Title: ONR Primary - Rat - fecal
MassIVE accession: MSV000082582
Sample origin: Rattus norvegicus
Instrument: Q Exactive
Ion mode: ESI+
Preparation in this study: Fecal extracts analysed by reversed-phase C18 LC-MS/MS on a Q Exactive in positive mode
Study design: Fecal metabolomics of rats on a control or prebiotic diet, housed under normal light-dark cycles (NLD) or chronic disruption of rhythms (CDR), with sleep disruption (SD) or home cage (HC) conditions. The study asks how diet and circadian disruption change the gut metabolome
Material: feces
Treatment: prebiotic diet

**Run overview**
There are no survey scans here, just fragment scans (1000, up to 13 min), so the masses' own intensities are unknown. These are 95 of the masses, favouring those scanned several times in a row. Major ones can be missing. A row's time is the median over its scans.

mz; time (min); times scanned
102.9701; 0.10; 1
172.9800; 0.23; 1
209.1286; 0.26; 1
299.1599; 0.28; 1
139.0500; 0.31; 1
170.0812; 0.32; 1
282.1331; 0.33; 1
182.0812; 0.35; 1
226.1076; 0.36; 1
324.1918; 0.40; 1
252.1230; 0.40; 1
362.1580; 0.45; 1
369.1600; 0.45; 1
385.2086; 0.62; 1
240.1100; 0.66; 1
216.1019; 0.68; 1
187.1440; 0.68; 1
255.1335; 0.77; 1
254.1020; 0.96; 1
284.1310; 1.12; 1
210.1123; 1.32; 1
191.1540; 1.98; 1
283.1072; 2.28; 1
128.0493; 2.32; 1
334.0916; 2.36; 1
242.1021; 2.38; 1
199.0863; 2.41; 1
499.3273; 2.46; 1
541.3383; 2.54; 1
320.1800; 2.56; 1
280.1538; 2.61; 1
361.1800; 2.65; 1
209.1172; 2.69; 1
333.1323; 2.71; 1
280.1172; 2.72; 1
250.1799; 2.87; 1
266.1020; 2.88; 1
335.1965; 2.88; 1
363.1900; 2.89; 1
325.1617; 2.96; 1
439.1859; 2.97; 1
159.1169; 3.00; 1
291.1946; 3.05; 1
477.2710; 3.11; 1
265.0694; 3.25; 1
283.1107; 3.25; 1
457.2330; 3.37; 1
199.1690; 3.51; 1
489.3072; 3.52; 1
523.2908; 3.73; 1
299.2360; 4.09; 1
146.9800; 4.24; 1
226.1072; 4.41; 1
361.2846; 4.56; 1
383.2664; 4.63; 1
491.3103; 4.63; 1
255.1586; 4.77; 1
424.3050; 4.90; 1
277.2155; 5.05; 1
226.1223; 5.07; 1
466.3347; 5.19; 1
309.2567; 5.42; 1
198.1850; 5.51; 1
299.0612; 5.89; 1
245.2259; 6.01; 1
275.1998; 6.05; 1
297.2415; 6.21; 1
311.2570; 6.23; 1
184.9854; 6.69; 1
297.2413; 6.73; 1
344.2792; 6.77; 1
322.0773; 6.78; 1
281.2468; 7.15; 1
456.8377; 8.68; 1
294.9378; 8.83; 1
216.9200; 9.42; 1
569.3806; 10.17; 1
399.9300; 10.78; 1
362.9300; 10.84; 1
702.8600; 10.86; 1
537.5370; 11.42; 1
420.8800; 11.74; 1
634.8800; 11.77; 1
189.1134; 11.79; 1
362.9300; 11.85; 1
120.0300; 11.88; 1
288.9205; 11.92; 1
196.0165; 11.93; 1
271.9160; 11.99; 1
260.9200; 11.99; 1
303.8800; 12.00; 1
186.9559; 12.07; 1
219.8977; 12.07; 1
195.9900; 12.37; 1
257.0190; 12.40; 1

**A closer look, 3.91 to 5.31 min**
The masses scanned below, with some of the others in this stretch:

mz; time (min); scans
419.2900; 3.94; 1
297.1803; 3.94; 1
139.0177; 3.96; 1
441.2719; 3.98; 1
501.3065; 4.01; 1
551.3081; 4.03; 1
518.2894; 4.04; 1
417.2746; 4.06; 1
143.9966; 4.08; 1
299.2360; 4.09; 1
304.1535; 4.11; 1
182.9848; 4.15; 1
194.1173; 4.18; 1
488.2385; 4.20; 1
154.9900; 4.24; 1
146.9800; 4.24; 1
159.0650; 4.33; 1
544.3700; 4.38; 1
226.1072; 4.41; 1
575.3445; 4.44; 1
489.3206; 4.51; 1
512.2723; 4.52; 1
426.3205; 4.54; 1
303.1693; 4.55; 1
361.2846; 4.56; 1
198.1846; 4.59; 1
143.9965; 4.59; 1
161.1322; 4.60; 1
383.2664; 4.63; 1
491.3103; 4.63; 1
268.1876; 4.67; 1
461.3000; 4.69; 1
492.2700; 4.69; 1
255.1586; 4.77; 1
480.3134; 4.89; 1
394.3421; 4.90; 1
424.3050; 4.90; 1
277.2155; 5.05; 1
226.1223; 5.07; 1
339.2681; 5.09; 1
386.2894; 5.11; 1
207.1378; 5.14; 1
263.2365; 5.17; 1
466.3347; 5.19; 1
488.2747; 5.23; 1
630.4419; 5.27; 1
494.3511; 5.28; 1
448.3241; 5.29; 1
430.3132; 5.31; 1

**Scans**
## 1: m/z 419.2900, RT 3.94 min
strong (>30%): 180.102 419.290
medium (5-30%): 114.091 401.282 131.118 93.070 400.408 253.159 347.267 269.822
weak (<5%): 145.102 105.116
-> The ion is C24H39N2O4+.
Peaks: 419.290: precursor | 401.282: C24H37N2O3+ (loss of H2O) | 180.102: C10H14NO2+ | 145.102: C11H13+ | 131.118: C6H15N2O+ | 114.091: C6H12NO+ | 93.070: C7H9+

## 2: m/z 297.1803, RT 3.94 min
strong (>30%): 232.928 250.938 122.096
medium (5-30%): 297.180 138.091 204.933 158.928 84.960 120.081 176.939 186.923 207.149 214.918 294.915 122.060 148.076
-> Likely inorganic or metal-containing ion.

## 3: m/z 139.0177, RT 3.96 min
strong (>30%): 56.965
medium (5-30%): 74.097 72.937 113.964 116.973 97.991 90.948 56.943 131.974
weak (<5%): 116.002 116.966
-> Likely inorganic or metal-containing ion.

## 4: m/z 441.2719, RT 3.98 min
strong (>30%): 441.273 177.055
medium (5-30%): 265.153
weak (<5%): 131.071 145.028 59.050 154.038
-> The ion is C24H38N2NaO4+. Another ion of the same compound would help confirm this.
Peaks: 441.273: precursor | 265.153: C12H22N2NaO3+ | 177.055: C10H9O3+ | 145.028: C9H5O2+ | 131.071: C6H11O3+ | 59.050: C3H7O+

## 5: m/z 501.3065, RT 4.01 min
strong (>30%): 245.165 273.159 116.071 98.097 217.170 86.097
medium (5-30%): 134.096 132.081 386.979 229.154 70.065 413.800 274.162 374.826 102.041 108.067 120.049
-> Fragments with one fitting formula: 134.096 C9H12N+, 132.081 C9H10N+, 116.071 C5H10NO2+, 98.097 C6H12N+, 86.097 C5H12N+, 70.065 C4H8N+. Commonly read as 86.097 (leucine or isoleucine immonium), though other structures fit. Candidate ion formulas, none certain: C27H41N4O5+, score 0.20.

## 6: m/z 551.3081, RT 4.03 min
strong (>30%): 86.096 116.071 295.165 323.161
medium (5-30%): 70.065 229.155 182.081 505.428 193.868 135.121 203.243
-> Fragments with one fitting formula: 116.071 C5H10NO2+, 86.096 C5H12N+, 70.065 C4H8N+. Commonly read as 86.096 (leucine or isoleucine immonium), though other structures fit.

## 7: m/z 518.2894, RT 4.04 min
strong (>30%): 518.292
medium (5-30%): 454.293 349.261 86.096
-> Tentative composition C27H45NNaO5S+. A better scan would help confirm this.
Peaks: 518.292: precursor | 454.293: C26H41NNaO4+ (loss of CH4OS) | 349.261: C21H35NO3+• | 86.096: C5H12N+

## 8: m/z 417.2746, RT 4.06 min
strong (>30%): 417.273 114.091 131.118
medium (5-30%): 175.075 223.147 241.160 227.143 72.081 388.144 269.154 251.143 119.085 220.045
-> Tentative composition C24H37N2O4+.
Chance of each structure for C24H36N2O4 [M+H]+: CC(C)C(=O)C(CN)NC(=O)C(CC(=O)C1CCCC(c2ccccc2)C1)C(C)O: 0.29 | other: 0.71
Peaks: 417.273: precursor | 269.154: C18H21O2+ | 227.143: C16H19O+ | 223.147: C17H19+ | 175.075: C11H11O2+ | 131.118: C6H15N2O+ | 119.085: C9H11+ | 114.091: C6H12NO+ | 72.081: C4H10N+

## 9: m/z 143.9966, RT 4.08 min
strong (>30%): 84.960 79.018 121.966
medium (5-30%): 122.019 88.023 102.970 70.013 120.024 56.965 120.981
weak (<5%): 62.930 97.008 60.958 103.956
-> Likely inorganic or metal-containing ion. A better scan would help confirm this.

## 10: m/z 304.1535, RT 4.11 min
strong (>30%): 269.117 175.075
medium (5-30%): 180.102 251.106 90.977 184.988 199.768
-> The ion is C17H22NO4+.
Peaks: 269.117: C17H17O3+ (loss of H2O + NH3) | 251.106: C17H15O2+ (loss of 2 H2O + NH3) | 180.102: C10H14NO2+ | 175.075: C11H11O2+

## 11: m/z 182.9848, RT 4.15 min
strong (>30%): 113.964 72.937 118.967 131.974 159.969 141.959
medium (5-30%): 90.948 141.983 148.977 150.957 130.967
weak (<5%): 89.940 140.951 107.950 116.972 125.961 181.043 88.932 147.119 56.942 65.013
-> Likely inorganic or metal-containing ion.

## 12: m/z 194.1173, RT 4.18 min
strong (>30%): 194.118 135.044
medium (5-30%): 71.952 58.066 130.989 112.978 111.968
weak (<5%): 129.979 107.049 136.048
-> C11H16NO2+; most likely C11H16NO2 as [M]+. No structure assigned.
Chance of each structure for C11H16NO2 [M]+: (4-carboxyphenyl)methyl-trimethylazanium, C[N+](C)(C)Cc1ccc(C(=O)O)cc1: 0.48 | (3-carboxyphenyl)methyl-trimethylazanium, C[N+](C)(C)Cc1cccc(C(=O)O)c1: 0.03 | other: 0.49
Peaks: 194.118: precursor | 135.044: C8H7O2+ (loss of C3H9N) | 107.049: C7H7O+ (loss of C4H9NO) | 58.066: C3H8N+

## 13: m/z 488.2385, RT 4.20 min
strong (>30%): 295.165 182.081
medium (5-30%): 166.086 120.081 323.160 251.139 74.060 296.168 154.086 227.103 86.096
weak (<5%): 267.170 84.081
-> Fragments with one fitting formula: 120.081 C8H10N+, 86.096 C5H12N+, 74.060 C3H8NO+. Commonly read as 120.081 (phenylalanine immonium), though other structures fit. Candidate ion formulas, none certain: C25H34N3O7+, score 0.17.

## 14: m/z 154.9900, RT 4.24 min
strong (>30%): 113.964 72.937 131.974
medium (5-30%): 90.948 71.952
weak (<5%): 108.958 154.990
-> Likely inorganic or metal-containing ion.

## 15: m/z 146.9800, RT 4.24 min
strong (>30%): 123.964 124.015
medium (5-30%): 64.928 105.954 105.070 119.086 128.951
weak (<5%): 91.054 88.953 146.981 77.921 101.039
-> Likely inorganic or metal-containing ion. A better scan would help confirm this.

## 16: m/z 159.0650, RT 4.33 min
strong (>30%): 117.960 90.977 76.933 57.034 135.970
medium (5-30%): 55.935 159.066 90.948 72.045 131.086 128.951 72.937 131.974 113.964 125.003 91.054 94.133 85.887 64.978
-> Tentative composition C7H11O4+. A better scan would help confirm this.

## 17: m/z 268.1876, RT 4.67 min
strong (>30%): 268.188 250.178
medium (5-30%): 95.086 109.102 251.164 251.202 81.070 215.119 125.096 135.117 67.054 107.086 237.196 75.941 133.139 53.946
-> Tentative composition C13H27NNaO3+. Another ion of the same compound would help confirm this.
Peaks: 268.188: precursor | 250.178: C13H25NNaO2+ (loss of H2O) | 135.117: C10H15+ | 125.096: C8H13O+ | 109.102: C8H13+ | 107.086: C8H11+ | 95.086: C7H11+ | 81.070: C6H9+ | 67.054: C5H7+

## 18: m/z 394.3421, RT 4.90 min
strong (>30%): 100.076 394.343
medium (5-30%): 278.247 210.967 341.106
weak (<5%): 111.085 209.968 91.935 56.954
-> Tentative composition C23H44N3O2+. Class: Carboxylic acids and derivatives.
Chance of each structure for C23H43N3O2 [M+H]+: CC(=O)NCCCN(CCCN1CCCCC=CCCCCCCC1)C(C)=O (in silico): 0.11 | other: 0.89
Peaks: 394.343: precursor | 278.247: C18H32NO+ | 100.076: C5H10NO+

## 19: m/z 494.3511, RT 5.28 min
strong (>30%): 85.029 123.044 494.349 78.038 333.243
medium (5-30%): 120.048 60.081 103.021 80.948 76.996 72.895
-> Fragments with one fitting formula: 123.044 C7H7O2+, 85.029 C4H5O2+, 60.081 C3H10N+. Commonly read as 85.029 (the acylcarnitine marker), though other structures fit. Candidate ion formulas, none certain: C25H52NO6S+, score 0.13.

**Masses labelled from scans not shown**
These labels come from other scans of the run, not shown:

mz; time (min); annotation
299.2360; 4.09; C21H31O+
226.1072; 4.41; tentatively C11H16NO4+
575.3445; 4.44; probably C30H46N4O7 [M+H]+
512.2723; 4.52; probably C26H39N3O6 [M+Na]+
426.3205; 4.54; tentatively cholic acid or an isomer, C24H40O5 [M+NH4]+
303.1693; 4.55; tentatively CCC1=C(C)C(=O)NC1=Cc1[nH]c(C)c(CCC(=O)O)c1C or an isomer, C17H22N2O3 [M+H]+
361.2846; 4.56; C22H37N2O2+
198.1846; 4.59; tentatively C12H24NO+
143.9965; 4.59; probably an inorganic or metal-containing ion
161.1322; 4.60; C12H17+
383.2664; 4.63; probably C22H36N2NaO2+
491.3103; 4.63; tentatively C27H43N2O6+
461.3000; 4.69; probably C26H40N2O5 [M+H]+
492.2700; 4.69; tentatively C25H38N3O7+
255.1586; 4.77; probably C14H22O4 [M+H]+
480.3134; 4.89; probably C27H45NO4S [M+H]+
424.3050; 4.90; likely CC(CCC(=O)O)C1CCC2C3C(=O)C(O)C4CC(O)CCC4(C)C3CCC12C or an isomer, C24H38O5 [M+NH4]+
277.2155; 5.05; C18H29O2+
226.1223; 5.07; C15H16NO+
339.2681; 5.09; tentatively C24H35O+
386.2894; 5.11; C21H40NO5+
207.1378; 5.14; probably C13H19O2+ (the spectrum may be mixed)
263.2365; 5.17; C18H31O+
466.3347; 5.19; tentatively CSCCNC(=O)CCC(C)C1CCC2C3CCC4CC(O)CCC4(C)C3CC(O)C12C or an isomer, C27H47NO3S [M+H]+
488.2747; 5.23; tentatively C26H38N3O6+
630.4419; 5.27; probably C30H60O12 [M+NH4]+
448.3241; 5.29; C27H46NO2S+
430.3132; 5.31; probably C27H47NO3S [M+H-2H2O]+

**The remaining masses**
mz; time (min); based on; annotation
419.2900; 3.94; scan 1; C24H39N2O4+
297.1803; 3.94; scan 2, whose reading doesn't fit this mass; not assigned
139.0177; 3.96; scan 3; probably an inorganic or metal-containing ion
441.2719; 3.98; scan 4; probably C24H38N2NaO4+
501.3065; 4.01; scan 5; not assigned
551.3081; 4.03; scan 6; not assigned
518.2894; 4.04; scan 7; tentatively C27H45NNaO5S+
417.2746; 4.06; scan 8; tentatively C24H37N2O4+
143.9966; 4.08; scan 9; probably an inorganic or metal-containing ion
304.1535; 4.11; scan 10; C17H22NO4+
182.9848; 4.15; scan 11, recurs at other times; probably an inorganic or metal-containing ion (perhaps background, or a peak's tail)
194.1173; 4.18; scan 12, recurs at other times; probably C11H16NO2 [M]+ (perhaps background, or a peak's tail)
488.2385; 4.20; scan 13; not assigned
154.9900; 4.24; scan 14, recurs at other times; probably an inorganic or metal-containing ion (perhaps background, or a peak's tail)
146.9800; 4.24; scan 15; probably an inorganic or metal-containing ion
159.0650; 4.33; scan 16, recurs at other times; tentatively C7H11O4+ (perhaps background, or a peak's tail)
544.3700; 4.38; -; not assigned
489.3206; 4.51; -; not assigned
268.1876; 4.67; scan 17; tentatively C13H27NNaO3+
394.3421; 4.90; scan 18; tentatively C23H44N3O2+
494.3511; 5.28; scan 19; not assigned